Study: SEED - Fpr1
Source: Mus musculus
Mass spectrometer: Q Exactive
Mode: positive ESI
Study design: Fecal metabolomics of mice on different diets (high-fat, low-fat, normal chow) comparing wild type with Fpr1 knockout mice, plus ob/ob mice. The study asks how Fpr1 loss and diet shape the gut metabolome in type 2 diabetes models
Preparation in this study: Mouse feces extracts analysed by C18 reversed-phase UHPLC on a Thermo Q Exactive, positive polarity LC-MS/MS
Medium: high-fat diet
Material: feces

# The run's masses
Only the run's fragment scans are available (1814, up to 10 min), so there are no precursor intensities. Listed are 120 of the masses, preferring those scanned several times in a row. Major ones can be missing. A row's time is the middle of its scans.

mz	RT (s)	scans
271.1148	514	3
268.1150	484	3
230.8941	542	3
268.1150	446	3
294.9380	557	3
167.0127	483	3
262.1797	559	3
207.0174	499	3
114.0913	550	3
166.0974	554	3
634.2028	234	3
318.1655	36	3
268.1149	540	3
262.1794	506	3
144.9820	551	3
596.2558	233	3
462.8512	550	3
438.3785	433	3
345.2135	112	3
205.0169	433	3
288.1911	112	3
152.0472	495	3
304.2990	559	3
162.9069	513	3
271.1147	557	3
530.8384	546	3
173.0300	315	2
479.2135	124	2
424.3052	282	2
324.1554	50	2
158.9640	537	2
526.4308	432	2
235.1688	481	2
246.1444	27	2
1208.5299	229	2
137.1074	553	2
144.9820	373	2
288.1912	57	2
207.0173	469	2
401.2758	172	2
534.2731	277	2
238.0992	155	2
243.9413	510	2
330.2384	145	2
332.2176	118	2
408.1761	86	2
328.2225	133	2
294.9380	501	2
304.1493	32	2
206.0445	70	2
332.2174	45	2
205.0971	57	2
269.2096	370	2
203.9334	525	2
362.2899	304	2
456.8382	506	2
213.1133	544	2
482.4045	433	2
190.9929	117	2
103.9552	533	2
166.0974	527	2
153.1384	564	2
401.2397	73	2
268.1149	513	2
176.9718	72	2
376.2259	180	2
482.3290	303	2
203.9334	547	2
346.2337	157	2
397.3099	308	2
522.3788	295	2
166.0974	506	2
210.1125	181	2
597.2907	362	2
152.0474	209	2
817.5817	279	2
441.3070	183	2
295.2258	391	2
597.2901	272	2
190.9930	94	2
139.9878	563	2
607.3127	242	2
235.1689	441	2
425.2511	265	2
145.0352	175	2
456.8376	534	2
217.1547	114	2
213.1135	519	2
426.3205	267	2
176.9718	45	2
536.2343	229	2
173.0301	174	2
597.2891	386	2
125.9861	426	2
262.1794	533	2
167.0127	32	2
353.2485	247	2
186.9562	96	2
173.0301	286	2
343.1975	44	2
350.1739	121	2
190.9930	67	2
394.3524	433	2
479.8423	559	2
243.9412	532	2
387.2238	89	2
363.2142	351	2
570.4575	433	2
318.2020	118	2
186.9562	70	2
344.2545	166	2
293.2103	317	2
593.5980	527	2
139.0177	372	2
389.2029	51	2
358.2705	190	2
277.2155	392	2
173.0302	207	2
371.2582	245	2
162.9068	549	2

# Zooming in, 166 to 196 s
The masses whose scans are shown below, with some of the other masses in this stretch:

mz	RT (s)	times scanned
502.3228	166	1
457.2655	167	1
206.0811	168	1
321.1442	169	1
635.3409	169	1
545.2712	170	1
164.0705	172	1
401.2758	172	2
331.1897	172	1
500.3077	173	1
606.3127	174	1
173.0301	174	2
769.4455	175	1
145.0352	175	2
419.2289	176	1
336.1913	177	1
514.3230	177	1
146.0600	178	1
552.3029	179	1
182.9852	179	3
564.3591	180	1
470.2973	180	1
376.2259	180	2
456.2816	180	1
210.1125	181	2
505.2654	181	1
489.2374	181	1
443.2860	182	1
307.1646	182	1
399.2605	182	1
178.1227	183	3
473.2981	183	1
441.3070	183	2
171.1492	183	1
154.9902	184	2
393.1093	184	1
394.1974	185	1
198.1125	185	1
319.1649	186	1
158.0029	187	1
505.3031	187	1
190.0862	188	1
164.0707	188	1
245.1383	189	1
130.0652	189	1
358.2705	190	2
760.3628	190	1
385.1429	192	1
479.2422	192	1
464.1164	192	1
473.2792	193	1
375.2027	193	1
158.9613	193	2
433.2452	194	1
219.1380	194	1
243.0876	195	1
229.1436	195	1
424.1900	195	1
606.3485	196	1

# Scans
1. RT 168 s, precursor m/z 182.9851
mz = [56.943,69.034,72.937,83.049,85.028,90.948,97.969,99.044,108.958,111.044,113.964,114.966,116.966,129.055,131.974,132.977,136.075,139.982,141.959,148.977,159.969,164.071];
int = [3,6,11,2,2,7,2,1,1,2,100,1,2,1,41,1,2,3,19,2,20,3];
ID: Reads as inorganic or metal-containing ion. Estimated probability 0.80.

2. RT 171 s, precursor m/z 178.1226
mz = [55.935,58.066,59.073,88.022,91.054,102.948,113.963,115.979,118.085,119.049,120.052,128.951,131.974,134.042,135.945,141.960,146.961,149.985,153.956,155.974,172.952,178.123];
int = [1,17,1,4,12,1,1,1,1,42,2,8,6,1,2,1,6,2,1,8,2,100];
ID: The ion is C11H16NO+. Estimated probability 1.00.
Peaks:
- 178.123 precursor
- 119.049 C8H7O+ (C3H9N lost)
- 91.054 C7H7+ (C4H9NO lost)
- 58.066 C3H8N+ (C8H8O lost)
Candidates for C11H16NO [M]+, with the chance of each:
- 0.28 (2-formylphenyl)methyl-trimethylazanium, C[N+](C)(C)Cc1ccccc1C=O
- 0.17 trimethyl(phenacyl)azanium, C[N+](C)(C)CC(=O)c1ccccc1
- 0.11 (3-formylphenyl)methyl-trimethylazanium, C[N+](C)(C)Cc1cccc(C=O)c1
- 0.07 (4-formylphenyl)methyl-trimethylazanium, C[N+](C)(C)Cc1ccc(C=O)cc1
- 0.37 other

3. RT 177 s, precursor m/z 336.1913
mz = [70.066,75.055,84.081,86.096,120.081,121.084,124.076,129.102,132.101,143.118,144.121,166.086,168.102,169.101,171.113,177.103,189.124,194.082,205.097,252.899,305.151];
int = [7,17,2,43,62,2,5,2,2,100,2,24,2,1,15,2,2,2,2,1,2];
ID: C17H26N3O4+; most likely C17H25N3O4 as [M+H]+. No structure assigned. Estimated probability 0.98.
Peaks:
- 171.113 C8H15N2O2+ (C9H11NO2 lost)
- 166.086 C9H12NO2+ (C8H14N2O2 lost)
- 143.118 C7H15N2O+ (C10H11NO3 lost)
- 124.076 C7H10NO+
- 120.081 C8H10N+
- 86.096 C5H12N+
- 75.055 C2H7N2O+
- 70.066 C4H8N+
Candidates for C17H25N3O4 [M+H]+, with the chance of each:
- 0.20 Gly-Leu-Phe, CC(C)CC(NC(=O)CN)C(=O)NC(Cc1ccccc1)C(=O)O
- 0.05 Leu-Gly-Phe, CC(C)CC(N)C(=O)NCC(=O)NC(Cc1ccccc1)C(=O)O
- 0.04 Val-Ala-Phe, CC(NC(=O)C(N)C(C)C)C(=O)NC(Cc1ccccc1)C(=O)O
- 0.71 other

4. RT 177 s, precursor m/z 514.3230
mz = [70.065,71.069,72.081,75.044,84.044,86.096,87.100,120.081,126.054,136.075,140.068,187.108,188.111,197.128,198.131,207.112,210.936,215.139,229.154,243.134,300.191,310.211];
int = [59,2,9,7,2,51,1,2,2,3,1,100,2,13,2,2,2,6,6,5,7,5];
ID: Tentative composition C24H44N5O7+. Estimated probability 0.67.
Peaks:
- 310.211 C16H28N3O3+
- 300.191 C14H26N3O4+
- 243.134 C11H19N2O4+
- 229.154 C11H21N2O3+
- 215.139 C10H19N2O3+
- 197.128 C10H17N2O2+
- 187.108 C8H15N2O3+
- 86.096 C5H12N+
- 75.044 C3H7O2+
- 72.081 C4H10N+
- 70.065 C4H8N+

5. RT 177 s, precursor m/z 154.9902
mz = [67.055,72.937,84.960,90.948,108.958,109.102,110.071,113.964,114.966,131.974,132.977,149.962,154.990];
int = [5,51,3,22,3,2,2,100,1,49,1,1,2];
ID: Reads as inorganic or metal-containing ion. Estimated probability 0.80.

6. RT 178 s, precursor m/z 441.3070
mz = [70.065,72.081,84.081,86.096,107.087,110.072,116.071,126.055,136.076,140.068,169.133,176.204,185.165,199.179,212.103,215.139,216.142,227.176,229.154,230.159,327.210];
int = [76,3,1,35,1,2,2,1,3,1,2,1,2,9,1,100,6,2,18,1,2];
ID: C22H41N4O5+; most likely C22H40N4O5 as [M+H]+. No structure assigned. Estimated probability 1.00. Class: Polypeptides.
Peaks:
- 229.154 C11H21N2O3+
- 215.139 C10H19N2O3+
- 199.179 C11H23N2O+
- 86.096 C5H12N+
- 70.065 C4H8N+
Candidates for C22H40N4O5 [M+H]+, with the chance of each:
- 0.04 CCC(C)C(NC(=O)C(N)CC(C)C)C(=O)N1CCCC1C(=O)NC(C(=O)O)C(C)C (in silico)
- 0.03 CC(C)CC(N)C(=O)NC(CC(C)C)C(=O)N1CCCC1C(=O)NC(C(=O)O)C(C)C (in silico)
- 0.03 CCC(C)C(N)C(=O)NC(C(=O)N1CCCC1C(=O)NC(C(=O)O)C(C)C)C(C)CC (in silico)
- 0.90 other

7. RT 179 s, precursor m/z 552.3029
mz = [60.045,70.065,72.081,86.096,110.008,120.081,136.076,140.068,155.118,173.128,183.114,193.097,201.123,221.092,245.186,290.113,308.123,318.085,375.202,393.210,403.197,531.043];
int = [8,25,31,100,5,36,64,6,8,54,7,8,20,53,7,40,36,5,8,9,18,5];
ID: Fragments with one fitting formula: 155.118 C8H15N2O+, 136.076 C8H10NO+, 120.081 C8H10N+, 86.096 C5H12N+, 72.081 C4H10N+, 70.065 C4H8N+, 60.045 C2H6NO+. Tentative formulas, best first: C26H42N5O8+, score 0.10.

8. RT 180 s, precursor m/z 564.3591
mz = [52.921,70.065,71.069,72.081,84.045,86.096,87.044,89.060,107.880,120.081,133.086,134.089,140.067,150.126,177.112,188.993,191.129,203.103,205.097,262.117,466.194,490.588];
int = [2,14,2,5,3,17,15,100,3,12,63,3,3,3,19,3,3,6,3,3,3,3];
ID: Best structure, with high confidence: dodecaethylene glycol, OCCOCCOCCOCCOCCOCCOCCOCCOCCOCCOCCOCCO (C24H50O13, [M+NH4]+). Estimated probability 0.92. Class: Organooxygen compounds.
Peaks:
- 177.112 C8H17O4+
- 133.086 C6H13O3+
- 89.060 C4H9O2+
- 87.044 C4H7O2+
Candidates for C24H50O13 [M+NH4]+, with the chance of each:
- 0.92 dodecaethylene glycol, OCCOCCOCCOCCOCCOCCOCCOCCOCCOCCOCCOCCO
- 0.08 other

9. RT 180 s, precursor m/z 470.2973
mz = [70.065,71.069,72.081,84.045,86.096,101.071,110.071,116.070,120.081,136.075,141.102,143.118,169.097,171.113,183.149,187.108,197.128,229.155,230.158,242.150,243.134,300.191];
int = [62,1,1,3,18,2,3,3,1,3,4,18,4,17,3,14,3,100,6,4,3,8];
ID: C22H40N5O6+; most likely C22H39N5O6 as [M+H]+. No structure assigned. Estimated probability 0.97. Class: Polypeptides.
Peaks:
- 300.191 C14H26N3O4+ (C8H14N2O2 lost)
- 242.150 C11H20N3O3+
- 229.155 C11H21N2O3+
- 187.108 C8H15N2O3+
- 171.113 C8H15N2O2+
- 143.118 C7H15N2O+
- 141.102 C7H13N2O+
- 86.096 C5H12N+
- 70.065 C4H8N+

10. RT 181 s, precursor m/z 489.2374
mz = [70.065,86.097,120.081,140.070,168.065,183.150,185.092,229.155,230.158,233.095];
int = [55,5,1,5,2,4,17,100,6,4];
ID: The ion is C21H37N4O7S+. Estimated probability 0.98.
Peaks:
- 229.155 C11H21N2O3+
- 185.092 C8H13N2O3+
- 140.070 C7H10NO2+
- 86.097 C5H12N+
- 70.065 C4H8N+

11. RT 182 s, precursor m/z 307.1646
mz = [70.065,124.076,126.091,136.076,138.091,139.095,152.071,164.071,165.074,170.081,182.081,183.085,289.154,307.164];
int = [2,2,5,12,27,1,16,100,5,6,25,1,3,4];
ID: The ion is C16H23N2O4+. Estimated probability 0.99.
Peaks:
- 307.164 precursor
- 182.081 C9H12NO3+ (C7H11NO lost)
- 170.081 C8H12NO3+ (C8H11NO lost)
- 164.071 C9H10NO2+ (C7H13NO2 lost)
- 152.071 C8H10NO2+ (C8H13NO2 lost)
- 138.091 C8H12NO+ (C8H11NO3 lost)
- 136.076 C8H10NO+ (C8H13NO3 lost)
- 126.091 C7H12NO+ (C9H11NO3 lost)

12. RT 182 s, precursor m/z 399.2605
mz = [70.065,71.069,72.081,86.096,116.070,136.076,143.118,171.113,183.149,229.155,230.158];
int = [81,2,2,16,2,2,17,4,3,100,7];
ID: [M+H]+ of C19H34N4O5; a weak lead is CCC(C)C(NC(=O)C1CCCN1C(=O)C(NC(=O)C(C)N)C(C)C)C(=O)O or something close to it. Estimated probability 0.52.
Peaks:
- 229.155 C11H21N2O3+ (C8H14N2O2 lost)
- 171.113 C8H15N2O2+
- 143.118 C7H15N2O+
- 86.096 C5H12N+
- 70.065 C4H8N+
Candidates for C19H34N4O5 [M+H]+, with the chance of each:
- 0.36 CCC(C)C(NC(=O)C1CCCN1C(=O)C(NC(=O)C(C)N)C(C)C)C(=O)O
- 0.03 CC(C)CC(NC(=O)C1CCCN1C(=O)C(NC(=O)C(C)N)C(C)C)C(=O)O (in silico)
- 0.61 other

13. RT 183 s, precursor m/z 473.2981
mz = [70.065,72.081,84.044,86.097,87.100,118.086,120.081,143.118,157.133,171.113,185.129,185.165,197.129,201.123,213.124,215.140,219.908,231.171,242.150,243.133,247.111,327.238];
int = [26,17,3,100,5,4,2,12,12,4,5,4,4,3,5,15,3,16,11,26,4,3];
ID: Tentative composition C22H41N4O7+. Estimated probability 0.76.
Peaks:
- 243.133 C11H19N2O4+
- 242.150 C11H20N3O3+
- 231.171 C11H23N2O3+
- 215.140 C10H19N2O3+
- 213.124 C10H17N2O3+
- 185.165 C10H21N2O+
- 185.129 C9H17N2O2+
- 171.113 C8H15N2O2+
- 157.133 C8H17N2O+
- 143.118 C7H15N2O+
- 118.086 C5H12NO2+
- 86.097 C5H12N+
- 72.081 C4H10N+
- 70.065 C4H8N+

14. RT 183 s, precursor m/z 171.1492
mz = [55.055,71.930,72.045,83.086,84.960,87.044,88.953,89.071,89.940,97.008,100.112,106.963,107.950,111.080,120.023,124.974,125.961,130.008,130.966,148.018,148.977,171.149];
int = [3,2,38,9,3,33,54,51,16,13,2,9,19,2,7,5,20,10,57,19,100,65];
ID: C9H19N2O+; most likely C9H18N2O as [M+H]+. No structure assigned. Much of the strong signal is not assigned to this ion.

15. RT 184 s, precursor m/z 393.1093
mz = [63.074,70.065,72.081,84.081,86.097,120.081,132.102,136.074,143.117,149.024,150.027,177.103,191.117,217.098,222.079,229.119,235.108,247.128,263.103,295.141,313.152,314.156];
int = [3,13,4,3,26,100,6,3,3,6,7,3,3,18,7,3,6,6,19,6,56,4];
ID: Precursor loses SO3 to 313.152. Fragments with one fitting formula: 132.102 C6H14NO2+, 120.081 C8H10N+, 86.097 C5H12N+, 70.065 C4H8N+.

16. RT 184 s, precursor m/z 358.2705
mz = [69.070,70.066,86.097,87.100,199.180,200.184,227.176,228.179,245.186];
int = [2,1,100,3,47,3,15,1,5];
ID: C18H36N3O4+; most likely C18H35N3O4 as [M+H]+. No structure assigned. Estimated probability 0.99.
Peaks:
- 245.186 C12H25N2O3+ (C6H11NO lost)
- 227.176 C12H23N2O2+ (C6H13NO2 lost)
- 199.180 C11H23N2O+ (C7H13NO3 lost)
- 86.097 C5H12N+
Candidates for C18H35N3O4 [M+H]+, with the chance of each:
- 0.15 Leu-leu-leu, CC(C)CC(N)C(=O)NC(CC(C)C)C(=O)NC(CC(C)C)C(=O)O
- 0.04 Ile-Ile-Ile, CCC(C)C(N)C(=O)NC(C(=O)NC(C(=O)O)C(C)CC)C(C)CC
- 0.81 other

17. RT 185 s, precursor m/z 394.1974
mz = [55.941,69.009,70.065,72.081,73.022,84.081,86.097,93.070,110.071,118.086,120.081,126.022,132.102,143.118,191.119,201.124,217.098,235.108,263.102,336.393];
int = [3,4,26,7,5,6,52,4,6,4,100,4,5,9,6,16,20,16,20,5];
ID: C19H28N3O6+; most likely C19H27N3O6 as [M+H]+. No structure assigned. Estimated probability 0.96.
Peaks:
- 263.102 C13H15N2O4+ (C6H13NO2 lost)
- 235.108 C12H15N2O3+ (C7H13NO3 lost)
- 217.098 C12H13N2O2+ (C7H15NO4 lost)
- 201.124 C9H17N2O3+ (C10H11NO3 lost)
- 191.119 C11H15N2O+
- 143.118 C7H15N2O+
- 132.102 C6H14NO2+
- 120.081 C8H10N+
- 118.086 C5H12NO2+
- 110.071 C5H8N3+
- 93.070 C7H9+
- 86.097 C5H12N+
- 84.081 C5H10N+
- 72.081 C4H10N+
- 70.065 C4H8N+
Candidates for C19H27N3O6 [M+H]+, with the chance of each:
- 0.19 Phe-Asp-Ile, CCC(C)C(NC(=O)C(CC(=O)O)NC(=O)C(N)Cc1ccccc1)C(=O)O
- 0.13 Phe-Asp-Leu, CC(C)CC(NC(=O)C(CC(=O)O)NC(=O)C(N)Cc1ccccc1)C(=O)O
- 0.68 other

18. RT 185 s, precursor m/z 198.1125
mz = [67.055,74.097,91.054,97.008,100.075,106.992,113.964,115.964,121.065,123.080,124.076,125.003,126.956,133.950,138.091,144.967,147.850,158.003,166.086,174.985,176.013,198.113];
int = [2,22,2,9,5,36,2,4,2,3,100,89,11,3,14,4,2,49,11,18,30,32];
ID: Tentative composition C10H16NO3+. Much of the strong signal is not assigned to this ion.

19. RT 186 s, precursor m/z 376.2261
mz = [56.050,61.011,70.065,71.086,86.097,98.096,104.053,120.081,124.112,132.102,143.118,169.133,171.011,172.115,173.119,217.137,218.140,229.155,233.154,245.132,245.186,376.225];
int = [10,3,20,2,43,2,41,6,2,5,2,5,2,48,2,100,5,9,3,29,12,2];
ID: [M+H]+ of C17H33N3O4S; a weak lead is Leu-Ile-Met, CCC(C)C(NC(=O)C(N)CC(C)C)C(=O)NC(CCSC)C(=O)O or something close to it. This scan alone may not settle the call. Estimated probability 0.50.
Peaks:
- 376.225 precursor
- 245.186 C12H25N2O3+ (C5H9NOS lost)
- 245.132 C11H21N2O2S+ (C6H13NO2 lost)
- 229.155 C11H21N2O3+ (C6H13NOS lost)
- 217.137 C10H21N2OS+ (C7H13NO3 lost)
- 172.115 C9H18NS+
- 169.133 C9H17N2O+
- 132.102 C6H14NO2+
- 120.081 C8H10N+
- 104.053 C4H10NS+
- 86.097 C5H12N+
- 70.065 C4H8N+
- 56.050 C3H6N+

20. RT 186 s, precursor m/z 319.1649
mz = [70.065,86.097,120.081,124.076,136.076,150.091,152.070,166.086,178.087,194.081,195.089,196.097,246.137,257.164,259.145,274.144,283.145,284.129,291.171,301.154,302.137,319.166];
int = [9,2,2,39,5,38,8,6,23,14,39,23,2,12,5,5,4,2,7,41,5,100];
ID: The ion is C17H23N2O4+. Estimated probability 0.98.
Peaks:
- 319.166 precursor
- 301.154 C17H21N2O3+ (H2O lost)
- 291.171 C16H23N2O3+ (CO lost)
- 284.129 C17H18NO3+ (H2O + NH3 lost)
- 283.145 C17H19N2O2+ (2 H2O lost)
- 274.144 C16H20NO3+ (CH3NO lost)
- 257.164 C16H21N2O+ (CH2O3 lost)
- 196.097 C10H14NO3+ (C7H9NO lost)
- 195.089 C10H13NO3+•
- 194.081 C10H12NO3+ (C7H11NO lost)
- 178.087 C10H12NO2+ (C7H11NO2 lost)
- 166.086 C9H12NO2+ (C8H11NO2 lost)
- 152.070 C8H10NO2+ (C9H13NO2 lost)
- 150.091 C9H12NO+ (C8H11NO3 lost)
- 136.076 C8H10NO+ (C9H13NO3 lost)
- 124.076 C7H10NO+ (C10H13NO3 lost)
- 120.081 C8H10N+ (C9H13NO4 lost)
- 86.097 C5H12N+
- 70.065 C4H8N+

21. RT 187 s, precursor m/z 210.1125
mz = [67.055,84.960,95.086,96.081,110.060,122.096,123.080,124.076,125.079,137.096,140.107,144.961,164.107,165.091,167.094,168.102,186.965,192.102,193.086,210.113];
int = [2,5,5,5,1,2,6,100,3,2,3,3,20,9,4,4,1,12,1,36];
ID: C11H16NO3+; most likely C11H15NO3 as [M+H]+. No structure assigned. Estimated probability 0.79.
Peaks:
- 210.113 precursor
- 192.102 C11H14NO2+ (H2O lost)
- 168.102 C9H14NO2+ (C2H2O lost)
- 165.091 C10H13O2+ (CH3NO lost)
- 164.107 C10H14NO+ (CH2O2 lost)
- 124.076 C7H10NO+ (C4H6O2 lost)
- 123.080 C8H11O+ (C3H5NO2 lost)
- 96.081 C6H10N+ (C5H6O3 lost)
- 95.086 C7H11+ (C4H5NO3 lost)

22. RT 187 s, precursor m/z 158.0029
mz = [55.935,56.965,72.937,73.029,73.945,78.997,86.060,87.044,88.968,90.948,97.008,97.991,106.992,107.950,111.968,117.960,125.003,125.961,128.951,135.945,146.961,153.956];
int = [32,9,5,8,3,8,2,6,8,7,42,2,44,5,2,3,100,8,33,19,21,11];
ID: No confident match or formula.

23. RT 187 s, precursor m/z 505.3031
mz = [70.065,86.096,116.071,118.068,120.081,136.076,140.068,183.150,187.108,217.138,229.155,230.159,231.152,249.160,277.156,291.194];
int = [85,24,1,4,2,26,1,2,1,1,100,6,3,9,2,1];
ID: [M+H]+ of C26H40N4O6; a weak lead is CCC(C)C(NC(=O)C1CCCN1C(=O)C(NC(=O)C(N)Cc1ccc(O)cc1)C(C)CC)C(=O)O or something close to it. Estimated probability 0.53.
Peaks:
- 249.160 C14H21N2O2+
- 229.155 C11H21N2O3+
- 136.076 C8H10NO+
- 86.096 C5H12N+
- 70.065 C4H8N+

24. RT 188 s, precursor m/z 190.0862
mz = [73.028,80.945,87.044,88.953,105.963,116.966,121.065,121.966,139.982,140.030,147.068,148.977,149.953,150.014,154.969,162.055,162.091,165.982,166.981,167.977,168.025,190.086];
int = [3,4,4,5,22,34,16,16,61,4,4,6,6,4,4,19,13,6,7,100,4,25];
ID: Tentative composition C11H12NO2+. This scan alone may not settle the call. Much of the strong signal is not assigned to this ion.

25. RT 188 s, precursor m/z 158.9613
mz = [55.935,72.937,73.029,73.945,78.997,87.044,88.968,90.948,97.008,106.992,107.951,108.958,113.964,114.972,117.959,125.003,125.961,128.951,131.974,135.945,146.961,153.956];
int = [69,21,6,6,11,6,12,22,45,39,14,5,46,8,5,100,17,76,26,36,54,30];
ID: Reads as salt cluster ion. Estimated probability 0.80.

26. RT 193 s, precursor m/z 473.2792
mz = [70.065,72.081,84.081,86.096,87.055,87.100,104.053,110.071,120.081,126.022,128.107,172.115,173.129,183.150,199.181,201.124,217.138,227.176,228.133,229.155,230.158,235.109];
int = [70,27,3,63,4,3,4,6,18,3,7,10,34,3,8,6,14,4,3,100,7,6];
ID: Fragments with one fitting formula: 173.129 C8H17N2O2+, 128.107 C7H14NO+, 120.081 C8H10N+, 110.071 C5H8N3+, 86.096 C5H12N+, 72.081 C4H10N+, 70.065 C4H8N+. Tentative formulas, best first: C22H41N4O5S+, score 0.27.

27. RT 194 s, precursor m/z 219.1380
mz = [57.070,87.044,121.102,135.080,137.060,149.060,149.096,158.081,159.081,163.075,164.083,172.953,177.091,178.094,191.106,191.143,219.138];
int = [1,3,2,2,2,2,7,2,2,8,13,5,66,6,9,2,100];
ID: The ion is C14H19O2+. Estimated probability 0.99.
Peaks:
- 219.138 precursor
- 191.106 C12H15O2+ (C2H4 lost)
- 177.091 C11H13O2+ (C3H6 lost)
- 164.083 C10H12O2+•
- 163.075 C10H11O2+ (C4H8 lost)
- 149.096 C10H13O+ (C4H6O lost)
- 87.044 C4H7O2+ (C10H12 lost)
Candidates for C14H18O2 [M+H]+, with the chance of each:
- 0.24 2,2,7,7-tetramethyl-3,6-dihydrofuro[3,2-g][1]benzofuran, CC1(C)Cc2ccc3c(c2O1)OC(C)(C)C3
- 0.17 2,2-dimethyl-7-(2-methylprop-2-enoxy)-3H-1-benzofuran, C=C(C)COc1cccc2c1OC(C)(C)C2
- 0.59 other

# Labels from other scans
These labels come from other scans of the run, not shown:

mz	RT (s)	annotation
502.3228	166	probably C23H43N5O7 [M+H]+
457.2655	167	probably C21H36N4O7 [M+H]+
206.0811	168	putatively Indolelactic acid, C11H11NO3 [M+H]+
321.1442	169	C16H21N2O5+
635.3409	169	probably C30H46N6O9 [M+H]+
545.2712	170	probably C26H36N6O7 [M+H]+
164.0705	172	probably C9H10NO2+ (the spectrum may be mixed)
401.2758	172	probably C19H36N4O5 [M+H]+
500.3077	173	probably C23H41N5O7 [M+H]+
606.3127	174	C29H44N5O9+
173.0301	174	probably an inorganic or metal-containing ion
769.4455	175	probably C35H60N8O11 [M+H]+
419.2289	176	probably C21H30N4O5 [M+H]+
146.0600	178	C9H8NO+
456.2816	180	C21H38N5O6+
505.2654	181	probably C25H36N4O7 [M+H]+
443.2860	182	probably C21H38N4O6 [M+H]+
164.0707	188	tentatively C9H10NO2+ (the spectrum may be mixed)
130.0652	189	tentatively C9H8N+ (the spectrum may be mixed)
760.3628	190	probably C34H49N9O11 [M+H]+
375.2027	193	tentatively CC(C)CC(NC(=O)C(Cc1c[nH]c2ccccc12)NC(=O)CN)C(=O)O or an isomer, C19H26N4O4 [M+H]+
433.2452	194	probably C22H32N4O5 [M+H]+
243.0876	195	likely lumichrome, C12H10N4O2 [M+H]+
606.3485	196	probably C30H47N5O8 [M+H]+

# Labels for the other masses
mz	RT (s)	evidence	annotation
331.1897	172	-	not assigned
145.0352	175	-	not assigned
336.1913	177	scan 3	probably C17H25N3O4 [M+H]+
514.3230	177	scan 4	tentatively C24H44N5O7+
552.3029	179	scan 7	not assigned
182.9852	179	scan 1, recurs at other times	probably an inorganic or metal-containing ion (perhaps background, or a peak's tail)
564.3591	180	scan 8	dodecaethylene glycol, C24H50O13 [M+NH4]+, usually a lab contaminant
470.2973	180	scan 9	probably C22H39N5O6 [M+H]+
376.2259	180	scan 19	tentatively Leu-Ile-Met or an isomer, C17H33N3O4S [M+H]+
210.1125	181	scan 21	probably C11H15NO3 [M+H]+
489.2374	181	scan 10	C21H37N4O7S+
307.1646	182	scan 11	C16H23N2O4+
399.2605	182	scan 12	tentatively CCC(C)C(NC(=O)C1CCCN1C(=O)C(NC(=O)C(C)N)C(C)C)C(=O)O or an isomer, C19H34N4O5 [M+H]+
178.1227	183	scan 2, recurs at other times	C11H16NO+ (perhaps background, or a peak's tail)
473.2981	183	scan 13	tentatively C22H41N4O7+
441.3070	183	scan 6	probably C22H40N4O5 [M+H]+
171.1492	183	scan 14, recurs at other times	probably C9H18N2O [M+H]+ (the spectrum may be mixed) (perhaps background, or a peak's tail)
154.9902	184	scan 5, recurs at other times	probably an inorganic or metal-containing ion (perhaps background, or a peak's tail)
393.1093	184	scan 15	not assigned
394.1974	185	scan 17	probably C19H27N3O6 [M+H]+
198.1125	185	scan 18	tentatively C10H16NO3+ (the spectrum may be mixed)
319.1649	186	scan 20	C17H23N2O4+
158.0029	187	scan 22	not assigned
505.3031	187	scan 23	tentatively CCC(C)C(NC(=O)C1CCCN1C(=O)C(NC(=O)C(N)Cc1ccc(O)cc1)C(C)CC)C(=O)O or an isomer, C26H40N4O6 [M+H]+
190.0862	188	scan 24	tentatively C11H12NO2+ (the spectrum may be mixed)
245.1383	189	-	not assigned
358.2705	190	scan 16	probably C18H35N3O4 [M+H]+
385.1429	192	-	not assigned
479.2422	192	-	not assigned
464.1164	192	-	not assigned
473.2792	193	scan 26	not assigned
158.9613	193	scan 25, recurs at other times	probably a salt cluster ion (perhaps background, or a peak's tail)
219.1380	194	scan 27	C14H19O2+
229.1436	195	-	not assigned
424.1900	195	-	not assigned